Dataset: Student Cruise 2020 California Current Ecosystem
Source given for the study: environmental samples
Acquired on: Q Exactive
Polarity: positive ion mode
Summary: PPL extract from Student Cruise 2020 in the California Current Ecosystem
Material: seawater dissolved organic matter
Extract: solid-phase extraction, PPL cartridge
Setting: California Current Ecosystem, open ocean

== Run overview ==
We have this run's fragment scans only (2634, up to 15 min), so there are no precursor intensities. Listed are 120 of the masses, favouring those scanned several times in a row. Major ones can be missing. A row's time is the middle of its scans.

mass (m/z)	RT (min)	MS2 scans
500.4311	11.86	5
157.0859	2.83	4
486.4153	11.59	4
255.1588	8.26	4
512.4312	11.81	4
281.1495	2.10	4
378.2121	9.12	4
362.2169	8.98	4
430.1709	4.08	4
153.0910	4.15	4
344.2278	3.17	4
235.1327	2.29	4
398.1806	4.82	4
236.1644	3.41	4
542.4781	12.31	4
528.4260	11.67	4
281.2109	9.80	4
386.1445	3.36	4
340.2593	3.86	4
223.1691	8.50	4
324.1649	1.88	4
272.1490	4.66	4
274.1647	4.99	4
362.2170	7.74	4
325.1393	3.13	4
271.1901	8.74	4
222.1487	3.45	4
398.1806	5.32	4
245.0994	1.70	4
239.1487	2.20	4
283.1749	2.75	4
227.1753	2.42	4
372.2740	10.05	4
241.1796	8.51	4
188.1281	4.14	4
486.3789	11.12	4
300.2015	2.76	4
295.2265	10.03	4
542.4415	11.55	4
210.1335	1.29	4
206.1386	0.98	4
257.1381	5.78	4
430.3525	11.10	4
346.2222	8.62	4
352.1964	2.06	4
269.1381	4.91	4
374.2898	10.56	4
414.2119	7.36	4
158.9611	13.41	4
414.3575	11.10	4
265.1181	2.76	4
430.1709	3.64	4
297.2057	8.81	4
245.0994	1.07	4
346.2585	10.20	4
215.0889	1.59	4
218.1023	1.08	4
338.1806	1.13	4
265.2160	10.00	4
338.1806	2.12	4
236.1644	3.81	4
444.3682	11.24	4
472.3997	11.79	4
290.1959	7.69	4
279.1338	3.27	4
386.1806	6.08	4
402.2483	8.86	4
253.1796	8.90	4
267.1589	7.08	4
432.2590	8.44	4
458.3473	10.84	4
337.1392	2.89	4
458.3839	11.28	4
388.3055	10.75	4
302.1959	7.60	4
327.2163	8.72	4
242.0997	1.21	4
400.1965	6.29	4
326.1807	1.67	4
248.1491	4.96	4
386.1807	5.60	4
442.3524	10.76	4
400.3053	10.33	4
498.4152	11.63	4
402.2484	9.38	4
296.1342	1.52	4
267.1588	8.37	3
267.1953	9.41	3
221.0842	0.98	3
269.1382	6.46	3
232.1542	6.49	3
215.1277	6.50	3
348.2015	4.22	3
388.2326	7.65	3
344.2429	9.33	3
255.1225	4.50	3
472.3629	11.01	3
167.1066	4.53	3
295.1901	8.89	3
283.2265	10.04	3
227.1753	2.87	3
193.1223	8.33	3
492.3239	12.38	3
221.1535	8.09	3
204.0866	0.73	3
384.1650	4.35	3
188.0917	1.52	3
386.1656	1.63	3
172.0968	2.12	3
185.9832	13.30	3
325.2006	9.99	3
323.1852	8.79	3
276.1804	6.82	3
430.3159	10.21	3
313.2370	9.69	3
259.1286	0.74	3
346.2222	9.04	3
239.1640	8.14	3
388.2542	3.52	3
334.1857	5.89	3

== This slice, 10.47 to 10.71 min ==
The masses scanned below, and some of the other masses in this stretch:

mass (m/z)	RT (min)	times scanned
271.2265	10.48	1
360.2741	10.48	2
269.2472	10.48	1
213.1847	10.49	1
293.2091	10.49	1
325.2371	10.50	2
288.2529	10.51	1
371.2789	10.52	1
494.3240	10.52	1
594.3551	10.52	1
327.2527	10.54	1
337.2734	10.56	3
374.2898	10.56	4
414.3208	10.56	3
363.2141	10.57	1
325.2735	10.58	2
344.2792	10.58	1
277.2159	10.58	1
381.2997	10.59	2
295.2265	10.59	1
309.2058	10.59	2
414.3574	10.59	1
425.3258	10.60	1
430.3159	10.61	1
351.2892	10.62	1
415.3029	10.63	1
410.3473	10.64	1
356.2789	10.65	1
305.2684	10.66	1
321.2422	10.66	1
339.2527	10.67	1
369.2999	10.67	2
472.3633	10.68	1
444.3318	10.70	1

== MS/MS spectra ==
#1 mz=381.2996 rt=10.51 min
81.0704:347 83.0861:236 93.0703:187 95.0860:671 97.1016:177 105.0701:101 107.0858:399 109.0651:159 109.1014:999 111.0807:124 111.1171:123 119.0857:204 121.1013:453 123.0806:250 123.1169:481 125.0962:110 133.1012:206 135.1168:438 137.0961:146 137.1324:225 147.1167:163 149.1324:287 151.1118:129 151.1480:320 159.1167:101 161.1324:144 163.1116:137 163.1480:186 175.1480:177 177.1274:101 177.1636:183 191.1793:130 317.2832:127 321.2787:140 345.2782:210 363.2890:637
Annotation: Ion formula C23H41O4+; adduct and structure open. Estimated probability 0.99.
Peaks:
  81.0704 C6H9+
  83.0861 C6H11+
  93.0703 C7H9+
  95.0860 C7H11+
  97.1016 C7H13+
  105.0701 C8H9+
  107.0858 C8H11+
  109.0651 C7H9O+
  109.1014 C8H13+
  111.0807 C7H11O+
  111.1171 C8H15+
  119.0857 C9H11+
  123.1169 C9H15+
  125.0962 C8H13O+
  135.1168 C10H15+
  137.1324 C10H17+
  147.1167 C11H15+
  149.1324 C11H17+
  151.1118 C10H15O+
  151.1480 C11H19+
  159.1167 C12H15+
  161.1324 C12H17+
  163.1116 C11H15O+
  163.1480 C12H19+
  175.1480 C13H19+
  177.1274 C12H17O+
  177.1636 C13H21+
  191.1793 C14H23+
  321.2787 C21H37O2+ (C2H4O2 lost)
  345.2782 C23H37O2+ (2 H2O lost)
  363.2890 C23H39O3+ (H2O lost)

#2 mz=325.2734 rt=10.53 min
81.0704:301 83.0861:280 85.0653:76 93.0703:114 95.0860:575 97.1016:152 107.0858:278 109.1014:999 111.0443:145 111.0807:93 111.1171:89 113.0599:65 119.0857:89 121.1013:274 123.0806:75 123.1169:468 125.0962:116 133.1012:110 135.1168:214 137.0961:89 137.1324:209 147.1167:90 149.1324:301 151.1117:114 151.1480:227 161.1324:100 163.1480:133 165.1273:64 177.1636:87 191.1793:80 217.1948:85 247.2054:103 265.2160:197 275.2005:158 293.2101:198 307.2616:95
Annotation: Ion formula C20H37O3+; adduct and structure open. Estimated probability 0.99.
Peaks:
  81.0704 C6H9+
  83.0861 C6H11+
  85.0653 C5H9O+
  93.0703 C7H9+
  95.0860 C7H11+
  97.1016 C7H13+
  107.0858 C8H11+
  109.1014 C8H13+
  111.0443 C6H7O2+
  111.0807 C7H11O+
  111.1171 C8H15+
  113.0599 C6H9O2+
  119.0857 C9H11+
  123.1169 C9H15+
  125.0962 C8H13O+
  135.1168 C10H15+
  137.1324 C10H17+
  147.1167 C11H15+
  149.1324 C11H17+
  151.1117 C10H15O+
  151.1480 C11H19+
  161.1324 C12H17+
  163.1480 C12H19+
  165.1273 C11H17O+
  177.1636 C13H21+
  191.1793 C14H23+
  247.2054 C17H27O+
  265.2160 C17H29O2+ (C3H8O lost)

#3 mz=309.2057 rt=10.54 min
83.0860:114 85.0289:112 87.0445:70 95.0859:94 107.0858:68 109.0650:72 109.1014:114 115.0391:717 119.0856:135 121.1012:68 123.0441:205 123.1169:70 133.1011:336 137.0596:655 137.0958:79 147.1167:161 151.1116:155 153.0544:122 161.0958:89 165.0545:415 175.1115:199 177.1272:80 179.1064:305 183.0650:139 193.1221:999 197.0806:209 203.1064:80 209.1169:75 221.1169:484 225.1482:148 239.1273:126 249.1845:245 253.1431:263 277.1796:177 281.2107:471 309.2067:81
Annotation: Ion formula C18H29O4+; adduct and structure open. Estimated probability 1.00.
Peaks:
  83.0860 C6H11+
  85.0289 C4H5O2+
  87.0445 C4H7O2+
  95.0859 C7H11+
  107.0858 C8H11+
  109.0650 C7H9O+
  109.1014 C8H13+
  115.0391 C5H7O3+
  119.0856 C9H11+
  123.0441 C7H7O2+
  123.1169 C9H15+
  137.0596 C8H9O2+
  147.1167 C11H15+
  151.1116 C10H15O+
  153.0544 C8H9O3+
  161.0958 C11H13O+
  165.0545 C9H9O3+
  175.1115 C12H15O+
  177.1272 C12H17O+
  179.1064 C11H15O2+
  183.0650 C9H11O4+
  193.1221 C12H17O2+
  197.0806 C10H13O4+
  209.1169 C12H17O3+
  221.1169 C13H17O3+ (C5H12O lost)
  225.1482 C13H21O3+ (C5H8O lost)
  239.1273 C13H19O4+ (C5H10 lost)
  249.1845 C16H25O2+ (C2H4O2 lost)
  253.1431 C14H21O4+ (C4H8 lost)
  277.1796 C17H25O3+ (CH4O lost)
  281.2107 C17H29O3+ (CO lost)
  309.2067 C18H29O4+ (precursor)

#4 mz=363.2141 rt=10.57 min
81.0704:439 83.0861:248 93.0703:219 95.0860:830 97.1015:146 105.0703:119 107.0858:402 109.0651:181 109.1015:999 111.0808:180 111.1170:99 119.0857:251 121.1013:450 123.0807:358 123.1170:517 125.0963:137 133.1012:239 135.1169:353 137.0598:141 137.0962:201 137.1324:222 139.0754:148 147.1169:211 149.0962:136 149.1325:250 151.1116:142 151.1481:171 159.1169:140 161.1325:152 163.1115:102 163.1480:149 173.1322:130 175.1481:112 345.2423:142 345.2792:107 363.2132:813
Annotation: Likely formula C19H32O5 ([M+Na]+, ion C19H32NaO5+). Another ion of the same compound would help confirm this. Estimated probability 0.92.
Peaks:
  81.0704 C6H9+
  83.0861 C6H11+
  93.0703 C7H9+
  95.0860 C7H11+
  97.1015 C7H13+
  105.0703 C8H9+
  107.0858 C8H11+
  109.0651 C7H9O+
  109.1015 C8H13+
  111.0808 C7H11O+
  111.1170 C8H15+
  119.0857 C9H11+
  123.1170 C9H15+
  125.0963 C8H13O+
  135.1169 C10H15+
  137.0598 C8H9O2+
  137.1324 C10H17+
  139.0754 C8H11O2+
  147.1169 C11H15+
  149.0962 C10H13O+
  149.1325 C11H17+
  151.1116 C10H15O+
  151.1481 C11H19+
  159.1169 C12H15+
  161.1325 C12H17+
  163.1115 C11H15O+
  163.1480 C12H19+
  173.1322 C13H17+
  175.1481 C13H19+
  363.2132 C19H32NaO5+ (precursor)

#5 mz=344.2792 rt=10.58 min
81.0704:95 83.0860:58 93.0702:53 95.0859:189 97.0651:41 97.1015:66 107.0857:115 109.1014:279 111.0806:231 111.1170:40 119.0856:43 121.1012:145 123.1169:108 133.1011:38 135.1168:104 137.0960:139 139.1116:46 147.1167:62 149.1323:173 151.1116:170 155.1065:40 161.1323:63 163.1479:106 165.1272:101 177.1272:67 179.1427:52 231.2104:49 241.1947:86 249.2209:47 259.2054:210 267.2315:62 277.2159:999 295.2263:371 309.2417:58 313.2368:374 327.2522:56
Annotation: Ion formula C19H38NO4+; adduct and structure open. Estimated probability 1.00.
Peaks:
  81.0704 C6H9+
  83.0860 C6H11+
  93.0702 C7H9+
  95.0859 C7H11+
  97.0651 C6H9O+
  97.1015 C7H13+
  107.0857 C8H11+
  109.1014 C8H13+
  111.0806 C7H11O+
  119.0856 C9H11+
  123.1169 C9H15+
  135.1168 C10H15+
  139.1116 C9H15O+
  147.1167 C11H15+
  149.1323 C11H17+
  151.1116 C10H15O+
  155.1065 C9H15O2+
  161.1323 C12H17+
  163.1479 C12H19+
  165.1272 C11H17O+
  177.1272 C12H17O+
  179.1427 C12H19O+
  231.2104 C17H27+
  241.1947 C18H25+
  249.2209 C17H29O+
  259.2054 C18H27O+
  267.2315 C17H31O2+ (C2H7NO2 lost)
  277.2159 C18H29O2+
  295.2263 C18H31O3+
  313.2368 C18H33O4+ (CH5N lost)

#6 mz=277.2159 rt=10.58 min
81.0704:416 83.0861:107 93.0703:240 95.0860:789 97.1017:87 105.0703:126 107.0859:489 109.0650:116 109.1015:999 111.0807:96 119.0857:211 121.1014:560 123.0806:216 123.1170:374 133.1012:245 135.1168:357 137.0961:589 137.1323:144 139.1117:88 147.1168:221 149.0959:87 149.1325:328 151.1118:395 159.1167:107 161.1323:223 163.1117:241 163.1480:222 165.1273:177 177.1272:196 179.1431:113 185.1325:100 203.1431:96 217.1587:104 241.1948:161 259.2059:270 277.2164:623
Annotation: Ion formula C18H29O2+; adduct and structure open. Estimated probability 1.00.
Peaks:
  81.0704 C6H9+
  83.0861 C6H11+
  93.0703 C7H9+
  95.0860 C7H11+
  97.1017 C7H13+
  105.0703 C8H9+
  107.0859 C8H11+
  109.0650 C7H9O+
  109.1015 C8H13+
  111.0807 C7H11O+
  119.0857 C9H11+
  123.1170 C9H15+
  135.1168 C10H15+
  137.1323 C10H17+
  139.1117 C9H15O+
  147.1168 C11H15+
  149.0959 C10H13O+
  149.1325 C11H17+
  151.1118 C10H15O+
  159.1167 C12H15+
  161.1323 C12H17+
  163.1117 C11H15O+
  163.1480 C12H19+
  165.1273 C11H17O+
  177.1272 C12H17O+
  179.1431 C12H19O+ (C6H10O lost)
  203.1431 C14H19O+ (C4H10O lost)
  217.1587 C15H21O+ (C3H8O lost)
  241.1948 C18H25+ (2 H2O lost)
  259.2059 C18H27O+ (H2O lost)
  277.2164 C18H29O2+ (precursor)

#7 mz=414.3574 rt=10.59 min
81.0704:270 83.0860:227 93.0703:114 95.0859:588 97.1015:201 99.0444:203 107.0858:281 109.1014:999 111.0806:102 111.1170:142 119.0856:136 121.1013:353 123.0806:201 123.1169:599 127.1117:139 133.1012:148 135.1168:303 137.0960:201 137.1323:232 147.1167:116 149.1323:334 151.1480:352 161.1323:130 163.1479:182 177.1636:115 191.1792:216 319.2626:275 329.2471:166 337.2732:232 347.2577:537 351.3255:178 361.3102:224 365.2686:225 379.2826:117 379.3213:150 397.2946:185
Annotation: Likely formula C24H44O4 ([M+NH4]+, ion C24H48NO4+). Estimated probability 0.85.
Peaks:
  81.0704 C6H9+
  83.0860 C6H11+
  93.0703 C7H9+
  95.0859 C7H11+
  97.1015 C7H13+
  99.0444 C5H7O2+
  107.0858 C8H11+
  109.1014 C8H13+
  111.0806 C7H11O+
  111.1170 C8H15+
  119.0856 C9H11+
  123.1169 C9H15+
  127.1117 C8H15O+
  135.1168 C10H15+
  137.1323 C10H17+
  147.1167 C11H15+
  149.1323 C11H17+
  151.1480 C11H19+
  161.1323 C12H17+
  163.1479 C12H19+
  177.1636 C13H21+
  191.1792 C14H23+
  319.2626 C21H35O2+
  337.2732 C21H37O3+
  351.3255 C23H43O2+ (CH5NO2 lost)
  361.3102 C24H41O2+ (2 H2O + NH3 lost)
  379.3213 C24H43O3+ (H2O + NH3 lost)

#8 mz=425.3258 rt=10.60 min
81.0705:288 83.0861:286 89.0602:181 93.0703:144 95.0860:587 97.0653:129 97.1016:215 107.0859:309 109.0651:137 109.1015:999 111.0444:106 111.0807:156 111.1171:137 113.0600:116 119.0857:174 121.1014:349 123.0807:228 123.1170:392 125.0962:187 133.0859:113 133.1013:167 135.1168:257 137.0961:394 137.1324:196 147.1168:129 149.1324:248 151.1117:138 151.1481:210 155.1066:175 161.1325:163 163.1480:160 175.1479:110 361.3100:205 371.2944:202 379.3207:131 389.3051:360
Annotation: Ion formula C25H45O5+; adduct and structure open. Estimated probability 1.00. Likely class: Prenol lipids.
Peaks:
  81.0705 C6H9+
  83.0861 C6H11+
  93.0703 C7H9+
  95.0860 C7H11+
  97.0653 C6H9O+
  97.1016 C7H13+
  107.0859 C8H11+
  109.0651 C7H9O+
  109.1015 C8H13+
  111.0444 C6H7O2+
  111.0807 C7H11O+
  111.1171 C8H15+
  113.0600 C6H9O2+
  119.0857 C9H11+
  123.1170 C9H15+
  125.0962 C8H13O+
  135.1168 C10H15+
  137.1324 C10H17+
  147.1168 C11H15+
  149.1324 C11H17+
  151.1117 C10H15O+
  151.1481 C11H19+
  155.1066 C9H15O2+
  161.1325 C12H17+
  163.1480 C12H19+
  175.1479 C13H19+
  361.3100 C24H41O2+ (CH2O2 + H2O lost)
  371.2944 C25H39O2+ (3 H2O lost)
  379.3207 C24H43O3+ (CH2O2 lost)
  389.3051 C25H41O3+ (2 H2O lost)

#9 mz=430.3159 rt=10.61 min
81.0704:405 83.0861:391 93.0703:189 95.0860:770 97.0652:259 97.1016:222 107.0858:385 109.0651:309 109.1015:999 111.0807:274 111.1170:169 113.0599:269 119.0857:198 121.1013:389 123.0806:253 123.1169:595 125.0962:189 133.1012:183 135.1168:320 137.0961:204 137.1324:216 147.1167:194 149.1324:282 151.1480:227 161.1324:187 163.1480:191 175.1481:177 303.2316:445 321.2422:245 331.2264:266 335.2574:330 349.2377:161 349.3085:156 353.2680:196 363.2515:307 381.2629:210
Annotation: Likely formula C23H40O6 ([M+NH4]+, ion C23H44NO6+). Estimated probability 0.96.
Peaks:
  81.0704 C6H9+
  83.0861 C6H11+
  93.0703 C7H9+
  95.0860 C7H11+
  97.0652 C6H9O+
  97.1016 C7H13+
  107.0858 C8H11+
  109.0651 C7H9O+
  109.1015 C8H13+
  111.0807 C7H11O+
  111.1170 C8H15+
  113.0599 C6H9O2+
  119.0857 C9H11+
  123.1169 C9H15+
  125.0962 C8H13O+
  135.1168 C10H15+
  137.1324 C10H17+
  147.1167 C11H15+
  149.1324 C11H17+
  151.1480 C11H19+
  161.1324 C12H17+
  163.1480 C12H19+
  175.1481 C13H19+
  303.2316 C20H31O2+
  321.2422 C20H33O3+
  331.2264 C21H31O3+
  335.2574 C21H35O3+
  349.2377 C21H33O4+
  353.2680 C21H37O4+ (C2H7NO2 lost)
  381.2629 C22H37O5+

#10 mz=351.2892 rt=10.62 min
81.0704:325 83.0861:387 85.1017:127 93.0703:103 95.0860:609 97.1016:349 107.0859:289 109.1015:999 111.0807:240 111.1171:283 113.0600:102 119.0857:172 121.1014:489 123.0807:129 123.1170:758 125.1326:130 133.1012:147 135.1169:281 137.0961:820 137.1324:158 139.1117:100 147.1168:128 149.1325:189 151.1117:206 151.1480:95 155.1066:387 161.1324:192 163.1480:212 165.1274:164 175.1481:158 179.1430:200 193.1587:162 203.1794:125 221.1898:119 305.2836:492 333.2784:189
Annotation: Level 3: related to FA 18:2;O, with +C4H6 (+54.0470 Da). 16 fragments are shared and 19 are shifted. So [M+H]+ of C22H38O3. The scaffold is a hypothesis.
Peaks:
  81.0704 C6H9+
  83.0861 C6H11+
  85.1017 C6H13+
  93.0703 C7H9+
  95.0860 C7H11+
  97.1016 C7H13+
  107.0859 C8H11+
  109.1015 C8H13+
  111.0807 C7H11O+
  111.1171 C8H15+
  119.0857 C9H11+
  123.1170 C9H15+
  125.1326 C9H17+
  135.1169 C10H15+
  137.1324 C10H17+
  139.1117 C9H15O+
  147.1168 C11H15+
  149.1325 C11H17+
  151.1117 C10H15O+
  151.1480 C11H19+
  161.1324 C12H17+
  163.1480 C12H19+
  165.1274 C11H17O+
  175.1481 C13H19+
  179.1430 C12H19O+
  193.1587 C13H21O+
  203.1794 C15H23+
  333.2784 C22H37O2+ (H2O lost)

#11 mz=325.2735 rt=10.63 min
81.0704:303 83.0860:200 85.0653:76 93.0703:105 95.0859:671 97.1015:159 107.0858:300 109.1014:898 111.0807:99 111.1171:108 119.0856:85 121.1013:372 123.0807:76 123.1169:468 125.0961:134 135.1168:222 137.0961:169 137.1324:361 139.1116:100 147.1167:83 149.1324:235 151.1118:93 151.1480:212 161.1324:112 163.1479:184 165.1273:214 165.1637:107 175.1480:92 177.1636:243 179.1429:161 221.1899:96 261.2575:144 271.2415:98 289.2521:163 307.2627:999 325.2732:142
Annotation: Ion formula C20H37O3+; adduct and structure open. Estimated probability 0.99.
Peaks:
  81.0704 C6H9+
  83.0860 C6H11+
  85.0653 C5H9O+
  93.0703 C7H9+
  95.0859 C7H11+
  97.1015 C7H13+
  107.0858 C8H11+
  109.1014 C8H13+
  111.0807 C7H11O+
  111.1171 C8H15+
  119.0856 C9H11+
  123.1169 C9H15+
  125.0961 C8H13O+
  135.1168 C10H15+
  137.1324 C10H17+
  139.1116 C9H15O+
  147.1167 C11H15+
  149.1324 C11H17+
  151.1118 C10H15O+
  151.1480 C11H19+
  161.1324 C12H17+
  163.1479 C12H19+
  165.1273 C11H17O+
  165.1637 C12H21+
  175.1480 C13H19+
  177.1636 C13H21+
  179.1429 C12H19O+
  221.1899 C15H25O+
  261.2575 C19H33+ (CH2O2 + H2O lost)
  271.2415 C20H31+ (3 H2O lost)
  289.2521 C20H33O+ (2 H2O lost)
  307.2627 C20H35O2+ (H2O lost)
  325.2732 C20H37O3+ (precursor)

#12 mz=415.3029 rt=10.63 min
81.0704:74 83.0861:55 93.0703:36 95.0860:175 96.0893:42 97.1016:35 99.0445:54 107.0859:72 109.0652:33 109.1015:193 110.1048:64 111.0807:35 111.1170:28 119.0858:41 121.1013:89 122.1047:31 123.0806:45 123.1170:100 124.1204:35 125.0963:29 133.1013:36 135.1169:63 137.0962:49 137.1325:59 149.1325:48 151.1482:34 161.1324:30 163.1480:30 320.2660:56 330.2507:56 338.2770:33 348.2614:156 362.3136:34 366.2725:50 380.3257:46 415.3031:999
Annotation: [M+Na]+ of C21H44O6; a weak lead is 2-[2-[2-[2-(2-undecoxyethoxy)ethoxy]ethoxy]ethoxy]ethanol, CCCCCCCCCCCOCCOCCOCCOCCOCCO or something close to it. Estimated probability 0.60. Likely class: Organooxygen compounds. Another ion of the same compound would help confirm this.
Peaks:
  81.0704 C6H9+
  83.0861 C6H11+
  93.0703 C7H9+
  95.0860 C7H11+
  97.1016 C7H13+
  99.0445 C5H7O2+
  107.0859 C8H11+
  109.0652 C7H9O+
  109.1015 C8H13+
  111.0807 C7H11O+
  111.1170 C8H15+
  119.0858 C9H11+
  123.1170 C9H15+
  125.0963 C8H13O+
  135.1169 C10H15+
  137.1325 C10H17+
  149.1325 C11H17+
  151.1482 C11H19+
  161.1324 C12H17+
  163.1480 C12H19+
  415.3031 C21H44NaO6+ (precursor)

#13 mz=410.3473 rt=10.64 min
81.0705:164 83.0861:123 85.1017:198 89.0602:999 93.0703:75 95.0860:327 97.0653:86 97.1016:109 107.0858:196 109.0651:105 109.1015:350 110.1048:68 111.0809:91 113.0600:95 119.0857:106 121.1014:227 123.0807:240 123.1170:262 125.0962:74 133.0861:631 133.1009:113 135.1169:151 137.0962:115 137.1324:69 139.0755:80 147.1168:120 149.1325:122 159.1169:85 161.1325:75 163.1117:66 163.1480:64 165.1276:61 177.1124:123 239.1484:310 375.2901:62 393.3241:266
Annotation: Elutes with scan 12, and together they fit one molecule, C21H44O6, as [M+Na]+ there and [M+NH4]+ here. [M+NH4]+ of C21H44O6; a weak lead is 2-[2-[2-[2-(2-undecoxyethoxy)ethoxy]ethoxy]ethoxy]ethanol, CCCCCCCCCCCOCCOCCOCCOCCOCCO or something close to it. Estimated probability 0.51. Likely class: Organooxygen compounds.
Peaks:
  81.0705 C6H9+
  83.0861 C6H11+
  85.1017 C6H13+
  93.0703 C7H9+
  95.0860 C7H11+
  97.0653 C6H9O+
  97.1016 C7H13+
  107.0858 C8H11+
  109.0651 C7H9O+
  109.1015 C8H13+
  111.0809 C7H11O+
  113.0600 C6H9O2+
  119.0857 C9H11+
  123.1170 C9H15+
  125.0962 C8H13O+
  135.1169 C10H15+
  137.1324 C10H17+
  139.0755 C8H11O2+
  147.1168 C11H15+
  149.1325 C11H17+
  159.1169 C12H15+
  161.1325 C12H17+
  163.1117 C11H15O+
  163.1480 C12H19+
  165.1276 C11H17O+
  239.1484 C10H23O6+
Possible structures for C21H44O6 [M+NH4]+ (probability):
  2-[2-[2-[2-(2-undecoxyethoxy)ethoxy]ethoxy]ethoxy]ethanol, CCCCCCCCCCCOCCOCCOCCOCCOCCO, p=0.41
  none of these, p=0.59

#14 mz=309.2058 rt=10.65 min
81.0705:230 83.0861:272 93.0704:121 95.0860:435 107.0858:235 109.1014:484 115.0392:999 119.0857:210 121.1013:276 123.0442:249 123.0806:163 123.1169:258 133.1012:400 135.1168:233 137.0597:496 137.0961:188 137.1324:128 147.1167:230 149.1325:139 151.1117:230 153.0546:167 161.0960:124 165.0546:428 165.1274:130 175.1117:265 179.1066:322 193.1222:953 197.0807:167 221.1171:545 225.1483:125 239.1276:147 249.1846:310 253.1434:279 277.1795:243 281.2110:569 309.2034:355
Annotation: Ion formula C18H29O4+; adduct and structure open. Estimated probability 1.00.
Peaks:
  81.0705 C6H9+
  83.0861 C6H11+
  93.0704 C7H9+
  95.0860 C7H11+
  107.0858 C8H11+
  109.1014 C8H13+
  115.0392 C5H7O3+
  119.0857 C9H11+
  123.0442 C7H7O2+
  123.1169 C9H15+
  135.1168 C10H15+
  137.0597 C8H9O2+
  137.1324 C10H17+
  147.1167 C11H15+
  149.1325 C11H17+
  151.1117 C10H15O+
  153.0546 C8H9O3+
  161.0960 C11H13O+
  165.0546 C9H9O3+
  165.1274 C11H17O+
  175.1117 C12H15O+
  179.1066 C11H15O2+
  193.1222 C12H17O2+
  197.0807 C10H13O4+
  221.1171 C13H17O3+ (C5H12O lost)
  225.1483 C13H21O3+ (C5H8O lost)
  239.1276 C13H19O4+ (C5H10 lost)
  249.1846 C16H25O2+ (C2H4O2 lost)
  253.1434 C14H21O4+ (C4H8 lost)
  277.1795 C17H25O3+ (CH4O lost)
  281.2110 C17H29O3+ (CO lost)
  309.2034 C18H29O4+ (precursor)

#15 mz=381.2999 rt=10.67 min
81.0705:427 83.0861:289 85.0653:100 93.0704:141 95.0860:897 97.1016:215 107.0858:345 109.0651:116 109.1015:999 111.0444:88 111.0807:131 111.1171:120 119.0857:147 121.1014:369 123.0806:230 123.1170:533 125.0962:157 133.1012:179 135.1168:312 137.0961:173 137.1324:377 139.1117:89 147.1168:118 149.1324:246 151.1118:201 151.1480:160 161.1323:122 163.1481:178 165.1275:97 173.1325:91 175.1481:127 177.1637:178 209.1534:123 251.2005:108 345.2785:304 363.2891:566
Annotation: Ion formula C23H41O4+; adduct and structure open. Estimated probability 1.00.
Peaks:
  81.0705 C6H9+
  83.0861 C6H11+
  85.0653 C5H9O+
  93.0704 C7H9+
  95.0860 C7H11+
  97.1016 C7H13+
  107.0858 C8H11+
  109.0651 C7H9O+
  109.1015 C8H13+
  111.0444 C6H7O2+
  111.0807 C7H11O+
  111.1171 C8H15+
  119.0857 C9H11+
  123.1170 C9H15+
  125.0962 C8H13O+
  135.1168 C10H15+
  137.1324 C10H17+
  139.1117 C9H15O+
  147.1168 C11H15+
  149.1324 C11H17+
  151.1118 C10H15O+
  151.1480 C11H19+
  161.1323 C12H17+
  163.1481 C12H19+
  165.1275 C11H17O+
  173.1325 C13H17+
  175.1481 C13H19+
  177.1637 C13H21+
  209.1534 C13H21O2+
  251.2005 C16H27O2+
  345.2785 C23H37O2+ (2 H2O lost)
  363.2891 C23H39O3+ (H2O lost)

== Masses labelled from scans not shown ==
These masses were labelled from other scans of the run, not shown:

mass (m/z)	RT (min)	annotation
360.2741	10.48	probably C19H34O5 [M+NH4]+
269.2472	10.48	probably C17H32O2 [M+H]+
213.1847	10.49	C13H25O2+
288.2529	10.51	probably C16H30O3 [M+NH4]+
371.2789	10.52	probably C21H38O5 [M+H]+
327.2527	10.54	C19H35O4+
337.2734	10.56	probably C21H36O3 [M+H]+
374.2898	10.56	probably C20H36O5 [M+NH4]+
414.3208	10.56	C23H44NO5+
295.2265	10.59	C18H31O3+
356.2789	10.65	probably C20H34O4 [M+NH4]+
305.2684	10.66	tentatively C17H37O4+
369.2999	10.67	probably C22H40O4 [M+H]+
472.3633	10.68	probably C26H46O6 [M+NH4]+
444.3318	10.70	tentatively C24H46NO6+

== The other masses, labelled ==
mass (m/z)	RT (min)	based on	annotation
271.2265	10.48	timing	probably [M+H]+ of the molecule that gives 288.2529 (C16H30O3)
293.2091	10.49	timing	probably [M+Na]+ of the molecule that gives 288.2529 (C16H30O3)
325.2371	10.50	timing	probably [M+H-H2O]+ of the molecule that gives 360.2741 (C19H34O5)
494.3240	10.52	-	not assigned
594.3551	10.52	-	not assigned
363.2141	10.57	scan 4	probably C19H32O5 [M+Na]+
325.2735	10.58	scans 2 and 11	C20H37O3+
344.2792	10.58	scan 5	C19H38NO4+
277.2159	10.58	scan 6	C18H29O2+
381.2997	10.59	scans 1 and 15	C23H41O4+
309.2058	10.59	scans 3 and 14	C18H29O4+
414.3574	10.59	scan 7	probably C24H44O4 [M+NH4]+
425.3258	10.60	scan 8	C25H45O5+
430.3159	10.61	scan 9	probably C23H40O6 [M+NH4]+
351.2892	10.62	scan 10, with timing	probably [M+H-H2O]+ of the molecule that gives 369.2999 (C22H40O4)
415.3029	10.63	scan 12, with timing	probably [M+Na]+ of the molecule that gives 410.3473 (C21H44O6), usually a lab contaminant
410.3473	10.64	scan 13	tentatively 2-[2-[2-[2-(2-undecoxyethoxy)ethoxy]ethoxy]ethoxy]ethanol or an isomer, C21H44O6 [M+NH4]+, usually a lab contaminant
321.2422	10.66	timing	probably [M+H-H2O]+ of the molecule that gives 356.2789 (C20H34O4)
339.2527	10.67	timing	probably [M+H]+ of the molecule that gives 356.2789 (C20H34O4)

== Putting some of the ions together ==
- At 10.48 min, 2 masses probably come from one molecule, C19H34O5: 360.2741 [M+NH4]+ and 325.2371 [M+H-H2O]+.
- At 10.51 min, 3 masses probably come from one molecule, C16H30O3: 288.2529 [M+NH4]+, 271.2265 [M+H]+ and 293.2091 [M+Na]+.
- At 10.64 min, 2 masses probably come from one molecule, tentatively 2-[2-[2-[2-(2-undecoxyethoxy)ethoxy]ethoxy]ethoxy]ethanol or an isomer (C21H44O6), usually a lab contaminant: 410.3473 [M+NH4]+ and 415.3029 [M+Na]+.
- At 10.65 min, 3 masses probably come from one molecule, C20H34O4: 356.2789 [M+NH4]+, 339.2527 [M+H]+ and 321.2422 [M+H-H2O]+.
- At 10.67 min, 2 masses probably come from one molecule, C22H40O4: 369.2999 [M+H]+ and 351.2892 [M+H-H2O]+.